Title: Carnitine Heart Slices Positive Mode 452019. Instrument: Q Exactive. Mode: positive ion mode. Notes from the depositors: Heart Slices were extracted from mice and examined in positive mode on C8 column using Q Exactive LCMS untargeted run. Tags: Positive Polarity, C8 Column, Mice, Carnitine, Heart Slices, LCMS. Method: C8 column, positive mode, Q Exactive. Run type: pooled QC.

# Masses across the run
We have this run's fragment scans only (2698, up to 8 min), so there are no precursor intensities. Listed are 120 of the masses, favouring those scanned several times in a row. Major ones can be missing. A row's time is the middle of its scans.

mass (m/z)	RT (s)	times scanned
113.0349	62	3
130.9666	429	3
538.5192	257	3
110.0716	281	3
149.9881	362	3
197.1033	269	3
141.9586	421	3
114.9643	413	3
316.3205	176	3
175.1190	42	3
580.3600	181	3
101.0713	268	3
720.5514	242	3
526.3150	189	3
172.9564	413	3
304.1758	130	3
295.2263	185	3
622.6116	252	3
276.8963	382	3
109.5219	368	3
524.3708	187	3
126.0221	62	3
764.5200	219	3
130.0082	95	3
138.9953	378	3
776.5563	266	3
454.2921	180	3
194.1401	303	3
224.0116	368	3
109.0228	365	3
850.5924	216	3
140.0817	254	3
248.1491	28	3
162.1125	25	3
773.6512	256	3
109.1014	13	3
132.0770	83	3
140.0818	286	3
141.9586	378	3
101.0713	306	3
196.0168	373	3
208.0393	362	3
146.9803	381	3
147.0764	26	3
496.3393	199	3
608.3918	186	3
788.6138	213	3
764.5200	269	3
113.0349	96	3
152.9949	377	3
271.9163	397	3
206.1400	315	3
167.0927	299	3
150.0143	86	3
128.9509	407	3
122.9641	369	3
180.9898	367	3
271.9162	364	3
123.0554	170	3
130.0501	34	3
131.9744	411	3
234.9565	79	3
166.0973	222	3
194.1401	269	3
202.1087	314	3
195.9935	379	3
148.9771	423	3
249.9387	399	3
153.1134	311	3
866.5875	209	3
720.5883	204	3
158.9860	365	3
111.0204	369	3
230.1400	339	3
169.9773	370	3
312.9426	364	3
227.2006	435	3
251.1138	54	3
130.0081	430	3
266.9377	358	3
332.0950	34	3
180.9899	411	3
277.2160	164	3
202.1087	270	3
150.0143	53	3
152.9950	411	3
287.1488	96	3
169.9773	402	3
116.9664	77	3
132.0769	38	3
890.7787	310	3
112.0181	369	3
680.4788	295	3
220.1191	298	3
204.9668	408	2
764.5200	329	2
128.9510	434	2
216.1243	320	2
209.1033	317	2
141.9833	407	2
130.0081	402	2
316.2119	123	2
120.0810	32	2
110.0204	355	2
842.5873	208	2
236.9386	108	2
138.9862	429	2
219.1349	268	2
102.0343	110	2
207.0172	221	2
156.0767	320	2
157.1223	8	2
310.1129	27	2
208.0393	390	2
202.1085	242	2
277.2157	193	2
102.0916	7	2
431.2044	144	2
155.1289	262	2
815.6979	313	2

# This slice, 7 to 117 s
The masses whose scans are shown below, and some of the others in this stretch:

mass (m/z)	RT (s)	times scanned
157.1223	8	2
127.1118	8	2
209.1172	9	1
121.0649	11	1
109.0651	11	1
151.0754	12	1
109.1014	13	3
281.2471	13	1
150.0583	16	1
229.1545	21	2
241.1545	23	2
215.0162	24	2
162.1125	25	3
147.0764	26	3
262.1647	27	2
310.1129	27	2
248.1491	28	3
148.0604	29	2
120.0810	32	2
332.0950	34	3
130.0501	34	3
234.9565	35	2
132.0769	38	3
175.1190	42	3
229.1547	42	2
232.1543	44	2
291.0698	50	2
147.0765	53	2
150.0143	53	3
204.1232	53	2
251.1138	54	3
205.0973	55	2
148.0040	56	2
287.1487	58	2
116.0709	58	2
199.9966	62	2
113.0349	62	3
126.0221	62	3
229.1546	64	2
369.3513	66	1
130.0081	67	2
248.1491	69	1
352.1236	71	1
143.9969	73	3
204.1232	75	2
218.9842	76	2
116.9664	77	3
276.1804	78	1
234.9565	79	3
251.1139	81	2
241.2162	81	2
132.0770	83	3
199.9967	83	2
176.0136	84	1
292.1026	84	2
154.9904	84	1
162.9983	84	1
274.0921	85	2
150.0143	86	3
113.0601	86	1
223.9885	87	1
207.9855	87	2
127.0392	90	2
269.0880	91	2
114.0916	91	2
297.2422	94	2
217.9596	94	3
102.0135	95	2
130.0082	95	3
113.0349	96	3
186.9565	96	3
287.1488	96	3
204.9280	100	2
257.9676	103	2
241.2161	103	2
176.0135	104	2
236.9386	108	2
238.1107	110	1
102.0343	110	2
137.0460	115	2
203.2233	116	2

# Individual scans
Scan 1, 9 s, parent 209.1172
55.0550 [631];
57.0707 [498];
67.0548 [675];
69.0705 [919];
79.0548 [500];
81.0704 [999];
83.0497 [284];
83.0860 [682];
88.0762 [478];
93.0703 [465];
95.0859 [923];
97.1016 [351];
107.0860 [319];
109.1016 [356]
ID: Fragments with one fitting formula: 109.1016 C8H13+, 107.0860 C8H11+, 97.1016 C7H13+, 95.0859 C7H11+, 93.0703 C7H9+, 88.0762 C4H10NO+, 83.0860 C6H11+, 83.0497 C5H7O+, 81.0704 C6H9+, 79.0548 C6H7+, 69.0705 C5H9+, 67.0548 C5H7+, 57.0707 C4H9+, 55.0550 C4H7+.

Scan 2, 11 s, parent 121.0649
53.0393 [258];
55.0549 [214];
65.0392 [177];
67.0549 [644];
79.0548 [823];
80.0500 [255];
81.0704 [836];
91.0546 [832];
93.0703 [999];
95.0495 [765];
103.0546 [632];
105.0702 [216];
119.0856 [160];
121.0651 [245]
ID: The ion is C8H9O+. Confidence 1.00.
Fragment ions:
- 53.0393 = C4H5+ (C4H4O lost)
- 55.0549 = C4H7+ (C4H2O lost)
- 65.0392 = C5H5+ (C3H4O lost)
- 67.0549 = C5H7+ (C3H2O lost)
- 79.0548 = C6H7+ (C2H2O lost)
- 91.0546 = C7H7+ (CH2O lost)
- 93.0703 = C7H9+ (CO lost)
- 95.0495 = C6H7O+ (C2H2 lost)
- 103.0546 = C8H7+ (H2O lost)
- 121.0651 = precursor

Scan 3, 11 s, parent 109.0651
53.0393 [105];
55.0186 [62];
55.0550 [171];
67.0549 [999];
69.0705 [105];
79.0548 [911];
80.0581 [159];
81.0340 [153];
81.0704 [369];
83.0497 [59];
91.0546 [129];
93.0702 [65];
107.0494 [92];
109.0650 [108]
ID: The ion is C7H9O+. Confidence 1.00.
Fragment ions:
- 53.0393 = C4H5+ (C3H4O lost)
- 55.0186 = C3H3O+ (C4H6 lost)
- 55.0550 = C4H7+ (C3H2O lost)
- 67.0549 = C5H7+ (C2H2O lost)
- 79.0548 = C6H7+ (CH2O lost)
- 81.0340 = C5H5O+ (C2H4 lost)
- 81.0704 = C6H9+ (CO lost)
- 83.0497 = C5H7O+ (C2H2 lost)
- 91.0546 = C7H7+ (H2O lost)
- 109.0650 = precursor

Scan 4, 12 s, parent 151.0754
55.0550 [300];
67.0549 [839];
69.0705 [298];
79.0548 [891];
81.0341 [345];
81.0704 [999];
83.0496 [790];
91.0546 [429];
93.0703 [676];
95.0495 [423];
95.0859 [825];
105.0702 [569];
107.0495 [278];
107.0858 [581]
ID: The ion is C9H11O2+. Confidence 0.95.
Fragment ions:
- 55.0550 = C4H7+ (C5H4O2 lost)
- 67.0549 = C5H7+ (C4H4O2 lost)
- 69.0705 = C5H9+ (C4H2O2 lost)
- 79.0548 = C6H7+ (C3H4O2 lost)
- 81.0341 = C5H5O+ (C4H6O lost)
- 81.0704 = C6H9+ (C3H2O2 lost)
- 83.0496 = C5H7O+ (C4H4O lost)
- 91.0546 = C7H7+ (C2H4O2 lost)
- 93.0703 = C7H9+ (C2H2O2 lost)
- 95.0495 = C6H7O+ (C3H4O lost)
- 95.0859 = C7H11+ (C2O2 lost)
- 105.0702 = C8H9+ (CH2O2 lost)
- 107.0495 = C7H7O+ (C2H4O lost)
- 107.0858 = C8H11+ (CO2 lost)

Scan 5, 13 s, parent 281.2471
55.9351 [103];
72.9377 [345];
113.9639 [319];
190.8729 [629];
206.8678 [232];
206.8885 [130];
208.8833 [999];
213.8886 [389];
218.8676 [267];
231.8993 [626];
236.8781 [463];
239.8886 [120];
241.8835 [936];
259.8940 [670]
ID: Ion formula probably C18H33O2+. Much of the strong signal is not assigned to this ion.

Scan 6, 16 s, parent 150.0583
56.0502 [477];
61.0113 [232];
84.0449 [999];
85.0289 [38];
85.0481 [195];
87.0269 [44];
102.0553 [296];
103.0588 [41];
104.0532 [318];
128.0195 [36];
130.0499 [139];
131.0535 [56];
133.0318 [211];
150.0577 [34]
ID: Formula C5H11NO2S, ion [M+H]+. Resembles Methionine (CSCCC(N)C(=O)O) but not peak for peak; possibly an isomer.
Fragment ions:
- 56.0502 = C3H6N+ (C2H6O2S lost)
- 61.0113 = C2H5S+ (C3H7NO2 lost)
- 84.0449 = C4H6NO+
- 85.0289 = C4H5O2+
- 87.0269 = C4H7S+ (CH5NO2 lost)
- 102.0553 = C4H8NO2+ (CH4S lost)
- 104.0532 = C4H10NS+ (CH2O2 lost)
- 133.0318 = C5H9O2S+ (NH3 lost)
- 150.0577 = precursor

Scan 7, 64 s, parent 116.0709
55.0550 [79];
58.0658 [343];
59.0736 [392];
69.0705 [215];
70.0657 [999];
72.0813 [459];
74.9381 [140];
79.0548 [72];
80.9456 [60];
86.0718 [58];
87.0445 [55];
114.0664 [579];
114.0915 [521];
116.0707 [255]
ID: The ion is C5H10NO2+. Possibly formed in the source. Confidence 0.99.
Fragment ions:
- 55.0550 = C4H7+ (CH3NO2 lost)
- 58.0658 = C3H8N+ (C2H2O2 lost)
- 70.0657 = C4H8N+ (CH2O2 lost)
- 72.0813 = C4H10N+ (CO2 lost)
- 87.0445 = C4H7O2+ (CH3N lost)
- 116.0707 = precursor

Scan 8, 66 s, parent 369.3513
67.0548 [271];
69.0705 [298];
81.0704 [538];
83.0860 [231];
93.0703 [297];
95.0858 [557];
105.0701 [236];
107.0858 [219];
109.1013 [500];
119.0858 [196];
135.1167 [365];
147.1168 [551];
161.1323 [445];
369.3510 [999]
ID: The ion is C27H45+. Confidence 1.00.
Fragment ions:
- 67.0548 = C5H7+
- 69.0705 = C5H9+
- 81.0704 = C6H9+
- 83.0860 = C6H11+
- 93.0703 = C7H9+
- 95.0858 = C7H11+
- 105.0701 = C8H9+
- 107.0858 = C8H11+
- 109.1013 = C8H13+
- 119.0858 = C9H11+
- 135.1167 = C10H15+
- 147.1168 = C11H15+
- 161.1323 = C12H17+
- 369.3510 = precursor

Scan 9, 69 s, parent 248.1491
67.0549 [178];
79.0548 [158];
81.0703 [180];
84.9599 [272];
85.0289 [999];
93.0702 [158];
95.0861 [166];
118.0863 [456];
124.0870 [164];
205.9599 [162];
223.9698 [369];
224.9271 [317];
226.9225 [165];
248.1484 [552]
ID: acylcarnitine; CAR 4:0;O; C11H21NO5; [M+H]+. Only the carbons, unsaturation and extra oxygens of the chain are known.
Fragment ions:
- 67.0549 = C5H7+
- 79.0548 = C6H7+
- 81.0703 = C6H9+
- 85.0289 = C4H5O2+
- 93.0702 = C7H9+
- 95.0861 = C7H11+
- 118.0863 = C5H12NO2+
- 248.1484 = precursor

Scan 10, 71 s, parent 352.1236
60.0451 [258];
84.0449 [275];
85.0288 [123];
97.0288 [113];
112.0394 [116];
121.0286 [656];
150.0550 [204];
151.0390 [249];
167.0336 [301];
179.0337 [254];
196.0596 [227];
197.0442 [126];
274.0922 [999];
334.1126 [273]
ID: Level 3: related to the [M+H]+ ion of Aceneuramic acid, CC(=O)NC(C(O)CC(=O)C(=O)O)C(O)C(O)C(O)CO, with +C2H2O (+42.0106 Da). So [M+H]+ of C13H21NO10. The scaffold is a hypothesis.
Fragment ions:
- 60.0451 = C2H6NO+
- 84.0449 = C4H6NO+
- 85.0288 = C4H5O2+
- 97.0288 = C5H5O2+
- 112.0394 = C5H6NO2+
- 121.0286 = C7H5O2+
- 150.0550 = C8H8NO2+
- 151.0390 = C8H7O3+
- 167.0336 = C8H7O4+
- 179.0337 = C9H7O4+
- 274.0922 = C11H16NO7+ (C2H6O3 lost)
- 334.1126 = C13H20NO9+ (H2O lost)

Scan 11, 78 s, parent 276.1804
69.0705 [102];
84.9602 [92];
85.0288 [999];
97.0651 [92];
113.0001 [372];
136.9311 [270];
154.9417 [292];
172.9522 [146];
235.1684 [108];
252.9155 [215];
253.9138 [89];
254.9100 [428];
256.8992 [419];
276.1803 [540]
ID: Level 3: CAR 6:0;O | C13H25NO5 | [M+H]+.
Fragment ions:
- 69.0705 = C5H9+
- 85.0288 = C4H5O2+
- 97.0651 = C6H9O+
- 276.1803 = precursor

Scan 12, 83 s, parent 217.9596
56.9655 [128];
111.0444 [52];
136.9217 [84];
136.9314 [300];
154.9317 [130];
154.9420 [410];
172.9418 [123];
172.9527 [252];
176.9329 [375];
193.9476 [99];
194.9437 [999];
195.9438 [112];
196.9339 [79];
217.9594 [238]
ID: Reads as inorganic or metal-containing ion. Confidence 0.80.

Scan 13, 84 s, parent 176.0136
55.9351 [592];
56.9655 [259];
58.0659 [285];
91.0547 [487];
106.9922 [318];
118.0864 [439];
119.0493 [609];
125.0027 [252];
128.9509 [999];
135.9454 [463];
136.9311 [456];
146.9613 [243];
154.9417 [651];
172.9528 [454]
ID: Reads as inorganic or metal-containing ion. Confidence 0.80.

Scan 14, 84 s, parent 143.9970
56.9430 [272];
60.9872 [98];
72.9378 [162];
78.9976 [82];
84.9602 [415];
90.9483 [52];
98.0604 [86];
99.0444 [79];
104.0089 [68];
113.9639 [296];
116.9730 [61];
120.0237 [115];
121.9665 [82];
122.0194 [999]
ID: Reads as inorganic or metal-containing ion. A better scan would help confirm this. Confidence 0.78.

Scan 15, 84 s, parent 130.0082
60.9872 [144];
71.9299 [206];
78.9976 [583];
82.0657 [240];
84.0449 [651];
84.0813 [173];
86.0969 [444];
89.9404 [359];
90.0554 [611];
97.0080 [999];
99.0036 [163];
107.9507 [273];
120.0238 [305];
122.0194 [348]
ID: No annotation.

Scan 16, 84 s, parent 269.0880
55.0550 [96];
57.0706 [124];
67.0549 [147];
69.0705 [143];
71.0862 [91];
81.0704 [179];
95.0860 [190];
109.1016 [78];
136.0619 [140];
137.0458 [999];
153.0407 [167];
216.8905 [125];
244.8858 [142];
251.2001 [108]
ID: [M+H]+ of C10H12N4O5; best candidate, uncertain: Allopurinol riboside, OCC1OC(n2ncc3c(O)ncnc32)C(O)C1O. Confidence 0.59.
Fragment ions:
- 55.0550 = C4H7+
- 57.0706 = C4H9+
- 67.0549 = C5H7+
- 69.0705 = C5H9+
- 81.0704 = C6H9+
- 95.0860 = C7H11+
- 109.1016 = C8H13+
- 137.0458 = C5H5N4O+
- 153.0407 = C5H5N4O2+
Chance of each structure for C10H12N4O5 [M+H]+:
- 59% Allopurinol riboside, OCC1OC(n2ncc3c(O)ncnc32)C(O)C1O
- 30% Inosine, O=c1nc[nH]c2c1ncn2C1OC(CO)C(O)C1O
- 11% something else

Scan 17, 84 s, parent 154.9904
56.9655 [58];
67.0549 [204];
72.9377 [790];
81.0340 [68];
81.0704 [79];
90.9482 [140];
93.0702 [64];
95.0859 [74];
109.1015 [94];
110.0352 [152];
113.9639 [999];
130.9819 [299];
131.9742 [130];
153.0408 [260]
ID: Likely iron adduct ion: FeC4H7N2O+. A better scan would help confirm this. Confidence 0.92.

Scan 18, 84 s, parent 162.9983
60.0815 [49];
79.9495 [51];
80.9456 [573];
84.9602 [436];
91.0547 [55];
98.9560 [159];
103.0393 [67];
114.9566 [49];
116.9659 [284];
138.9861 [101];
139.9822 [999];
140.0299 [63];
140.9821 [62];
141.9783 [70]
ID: Reads as inorganic or metal-containing ion. Confidence 0.80.

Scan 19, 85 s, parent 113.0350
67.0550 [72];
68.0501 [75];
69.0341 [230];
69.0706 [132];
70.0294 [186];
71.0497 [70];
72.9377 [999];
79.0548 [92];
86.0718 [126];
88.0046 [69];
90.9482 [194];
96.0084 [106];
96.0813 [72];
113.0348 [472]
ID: The ion is C4H5N2O2+. A better scan would help confirm this.

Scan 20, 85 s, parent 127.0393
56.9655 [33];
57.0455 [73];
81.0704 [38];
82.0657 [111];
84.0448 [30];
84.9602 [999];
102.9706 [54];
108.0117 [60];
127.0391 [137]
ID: Fragments with one fitting formula: 57.0455 C2H5N2+.

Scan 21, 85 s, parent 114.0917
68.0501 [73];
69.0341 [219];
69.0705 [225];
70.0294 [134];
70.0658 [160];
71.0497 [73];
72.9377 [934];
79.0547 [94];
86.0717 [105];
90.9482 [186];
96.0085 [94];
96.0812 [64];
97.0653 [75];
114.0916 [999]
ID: Likely formula C6H11NO ([M+H]+, ion C6H12NO+).

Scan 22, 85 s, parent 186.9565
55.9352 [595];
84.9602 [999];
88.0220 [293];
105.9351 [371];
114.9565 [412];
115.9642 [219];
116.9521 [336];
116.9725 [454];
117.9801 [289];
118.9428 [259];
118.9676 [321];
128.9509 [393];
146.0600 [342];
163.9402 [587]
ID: Reads as inorganic or metal-containing ion. Confidence 0.80.

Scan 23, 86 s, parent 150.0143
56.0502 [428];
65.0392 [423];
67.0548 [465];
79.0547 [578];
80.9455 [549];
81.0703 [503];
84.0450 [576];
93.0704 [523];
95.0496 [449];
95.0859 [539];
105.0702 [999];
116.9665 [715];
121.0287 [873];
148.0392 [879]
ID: Unassigned.

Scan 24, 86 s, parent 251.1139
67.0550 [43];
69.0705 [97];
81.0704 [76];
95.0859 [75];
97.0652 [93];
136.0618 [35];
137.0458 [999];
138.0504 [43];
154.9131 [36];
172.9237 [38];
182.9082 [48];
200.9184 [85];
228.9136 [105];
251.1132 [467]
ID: Ranked ion formulas (unconfirmed): C11H15N4O3+, score 0.90. If right, neutral C11H14N4O3, [M+H]+. Under C11H15N4O3+: fragments: 137.0458 C5H5N4O+, 97.0652 C6H9O+, 95.0859 C7H11+, 81.0704 C6H9+, 69.0705 C5H9+, 67.0550 C5H7+.

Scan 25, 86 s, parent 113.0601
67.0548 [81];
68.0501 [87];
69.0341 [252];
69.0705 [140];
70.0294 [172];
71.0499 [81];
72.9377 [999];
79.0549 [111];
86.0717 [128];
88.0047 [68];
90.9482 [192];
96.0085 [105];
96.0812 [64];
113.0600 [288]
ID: The ion is C6H9O2+. Possibly formed in the source.

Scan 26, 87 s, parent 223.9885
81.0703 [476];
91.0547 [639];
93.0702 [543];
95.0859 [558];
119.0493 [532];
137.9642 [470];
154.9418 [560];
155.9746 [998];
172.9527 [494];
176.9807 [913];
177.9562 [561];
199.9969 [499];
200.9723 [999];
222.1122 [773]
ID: Reads as inorganic or metal-containing ion. A better scan would help confirm this. Confidence 0.78.

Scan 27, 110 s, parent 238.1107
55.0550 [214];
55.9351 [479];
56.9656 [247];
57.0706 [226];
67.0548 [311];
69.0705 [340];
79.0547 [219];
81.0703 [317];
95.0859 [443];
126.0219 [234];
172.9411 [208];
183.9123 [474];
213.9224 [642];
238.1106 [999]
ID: Ion formula probably C9H20NO4S+. This spectrum alone may not be enough to confirm it. Confidence 0.62.
Fragment ions:
- 55.0550 = C4H7+
- 57.0706 = C4H9+
- 67.0548 = C5H7+
- 69.0705 = C5H9+
- 79.0547 = C6H7+
- 81.0703 = C6H9+
- 95.0859 = C7H11+
- 126.0219 = C2H8NO3S+
- 238.1106 = precursor

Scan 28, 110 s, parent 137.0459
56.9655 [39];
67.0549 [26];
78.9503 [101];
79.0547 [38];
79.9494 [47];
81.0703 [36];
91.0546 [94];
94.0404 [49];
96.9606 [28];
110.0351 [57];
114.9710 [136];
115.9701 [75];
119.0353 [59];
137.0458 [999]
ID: Ion formula probably C5H5N4O+.

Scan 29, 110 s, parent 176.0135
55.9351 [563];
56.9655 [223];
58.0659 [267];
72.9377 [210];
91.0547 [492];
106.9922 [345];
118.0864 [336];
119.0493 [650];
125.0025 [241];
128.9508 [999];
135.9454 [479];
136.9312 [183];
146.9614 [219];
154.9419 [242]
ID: Reads as inorganic or metal-containing ion. Confidence 0.80.

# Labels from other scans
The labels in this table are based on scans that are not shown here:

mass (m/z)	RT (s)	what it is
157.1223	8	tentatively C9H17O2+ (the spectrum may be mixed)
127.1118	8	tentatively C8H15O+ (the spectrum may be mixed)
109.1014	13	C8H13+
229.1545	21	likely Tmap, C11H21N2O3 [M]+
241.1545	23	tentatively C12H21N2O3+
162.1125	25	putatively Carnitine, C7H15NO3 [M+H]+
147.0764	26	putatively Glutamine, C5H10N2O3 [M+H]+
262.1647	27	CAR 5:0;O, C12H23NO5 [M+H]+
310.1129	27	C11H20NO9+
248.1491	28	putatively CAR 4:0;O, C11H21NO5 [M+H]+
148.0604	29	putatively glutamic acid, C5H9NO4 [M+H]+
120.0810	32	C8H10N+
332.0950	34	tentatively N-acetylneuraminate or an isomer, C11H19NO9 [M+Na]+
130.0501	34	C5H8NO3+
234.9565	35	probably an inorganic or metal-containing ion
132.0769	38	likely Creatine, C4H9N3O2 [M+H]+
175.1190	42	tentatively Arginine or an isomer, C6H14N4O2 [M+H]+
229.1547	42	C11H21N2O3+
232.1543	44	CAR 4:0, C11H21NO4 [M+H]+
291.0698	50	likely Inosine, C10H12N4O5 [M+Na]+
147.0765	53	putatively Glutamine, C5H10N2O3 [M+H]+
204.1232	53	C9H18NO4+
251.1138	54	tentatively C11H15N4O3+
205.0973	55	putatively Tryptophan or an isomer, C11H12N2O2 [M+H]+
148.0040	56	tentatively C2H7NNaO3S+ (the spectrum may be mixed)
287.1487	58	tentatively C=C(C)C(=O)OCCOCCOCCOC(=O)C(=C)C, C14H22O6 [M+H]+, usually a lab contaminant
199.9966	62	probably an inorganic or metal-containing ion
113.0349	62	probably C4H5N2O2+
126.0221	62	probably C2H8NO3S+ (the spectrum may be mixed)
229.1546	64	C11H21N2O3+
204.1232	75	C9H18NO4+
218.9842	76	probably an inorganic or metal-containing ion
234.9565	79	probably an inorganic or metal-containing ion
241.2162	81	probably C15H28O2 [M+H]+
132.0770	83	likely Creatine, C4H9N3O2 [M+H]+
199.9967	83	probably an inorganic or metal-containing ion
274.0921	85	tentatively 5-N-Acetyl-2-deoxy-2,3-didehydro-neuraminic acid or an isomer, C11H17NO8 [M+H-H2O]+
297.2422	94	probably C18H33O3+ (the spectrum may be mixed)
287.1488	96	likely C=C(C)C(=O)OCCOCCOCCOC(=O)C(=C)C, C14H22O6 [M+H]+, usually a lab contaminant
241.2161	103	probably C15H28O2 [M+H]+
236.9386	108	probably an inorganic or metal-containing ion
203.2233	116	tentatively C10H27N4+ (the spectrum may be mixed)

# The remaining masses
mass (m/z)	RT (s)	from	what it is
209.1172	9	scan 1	no label
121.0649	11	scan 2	C8H9O+
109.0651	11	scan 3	C7H9O+
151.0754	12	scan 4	C9H11O2+
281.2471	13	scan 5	tentatively C18H33O2+ (the spectrum may be mixed)
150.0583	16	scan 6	tentatively Methionine or an isomer, C5H11NO2S [M+H]+
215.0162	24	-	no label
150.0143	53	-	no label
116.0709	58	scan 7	C5H10NO2+
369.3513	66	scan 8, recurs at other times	C27H45+ (perhaps background, or a peak's tail)
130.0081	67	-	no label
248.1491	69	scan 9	CAR 4:0;O, C11H21NO5 [M+H]+
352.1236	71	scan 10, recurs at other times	probably C13H21NO10 [M+H]+ (perhaps background, or a peak's tail)
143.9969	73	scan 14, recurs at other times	probably an inorganic or metal-containing ion (perhaps background, or a peak's tail)
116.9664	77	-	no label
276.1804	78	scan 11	CAR 6:0;O, C13H25NO5 [M+H]+
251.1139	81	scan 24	no label
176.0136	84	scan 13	probably an inorganic or metal-containing ion
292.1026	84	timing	probably [M+H]+ of the molecule that gives 274.0921 (C11H17NO8)
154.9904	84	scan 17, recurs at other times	probably an iron adduct ion (perhaps background, or a peak's tail)
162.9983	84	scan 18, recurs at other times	probably an inorganic or metal-containing ion (perhaps background, or a peak's tail)
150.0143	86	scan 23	no label
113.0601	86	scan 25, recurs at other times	probably C6H9O2+ (perhaps background, or a peak's tail)
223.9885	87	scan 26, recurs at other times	probably an inorganic or metal-containing ion (perhaps background, or a peak's tail)
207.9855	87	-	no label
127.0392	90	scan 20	no label
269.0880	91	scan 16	tentatively Allopurinol riboside, C10H12N4O5 [M+H]+
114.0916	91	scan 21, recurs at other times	probably C6H11NO [M+H]+ (perhaps background, or a peak's tail)
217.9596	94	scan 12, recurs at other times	probably an inorganic or metal-containing ion (perhaps background, or a peak's tail)
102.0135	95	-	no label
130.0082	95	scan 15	no label
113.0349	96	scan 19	probably C4H5N2O2+
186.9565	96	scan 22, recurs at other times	probably an inorganic or metal-containing ion (perhaps background, or a peak's tail)
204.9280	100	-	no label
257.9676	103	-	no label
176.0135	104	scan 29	probably an inorganic or metal-containing ion
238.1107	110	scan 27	tentatively C9H20NO4S+
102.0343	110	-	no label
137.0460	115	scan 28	tentatively C5H5N4O+

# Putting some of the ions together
- At 85 s, 2 masses probably come from one molecule, tentatively 5-N-Acetyl-2-deoxy-2,3-didehydro-neuraminic acid or an isomer (C11H17NO8): 274.0921 [M+H-H2O]+ and 292.1026 [M+H]+.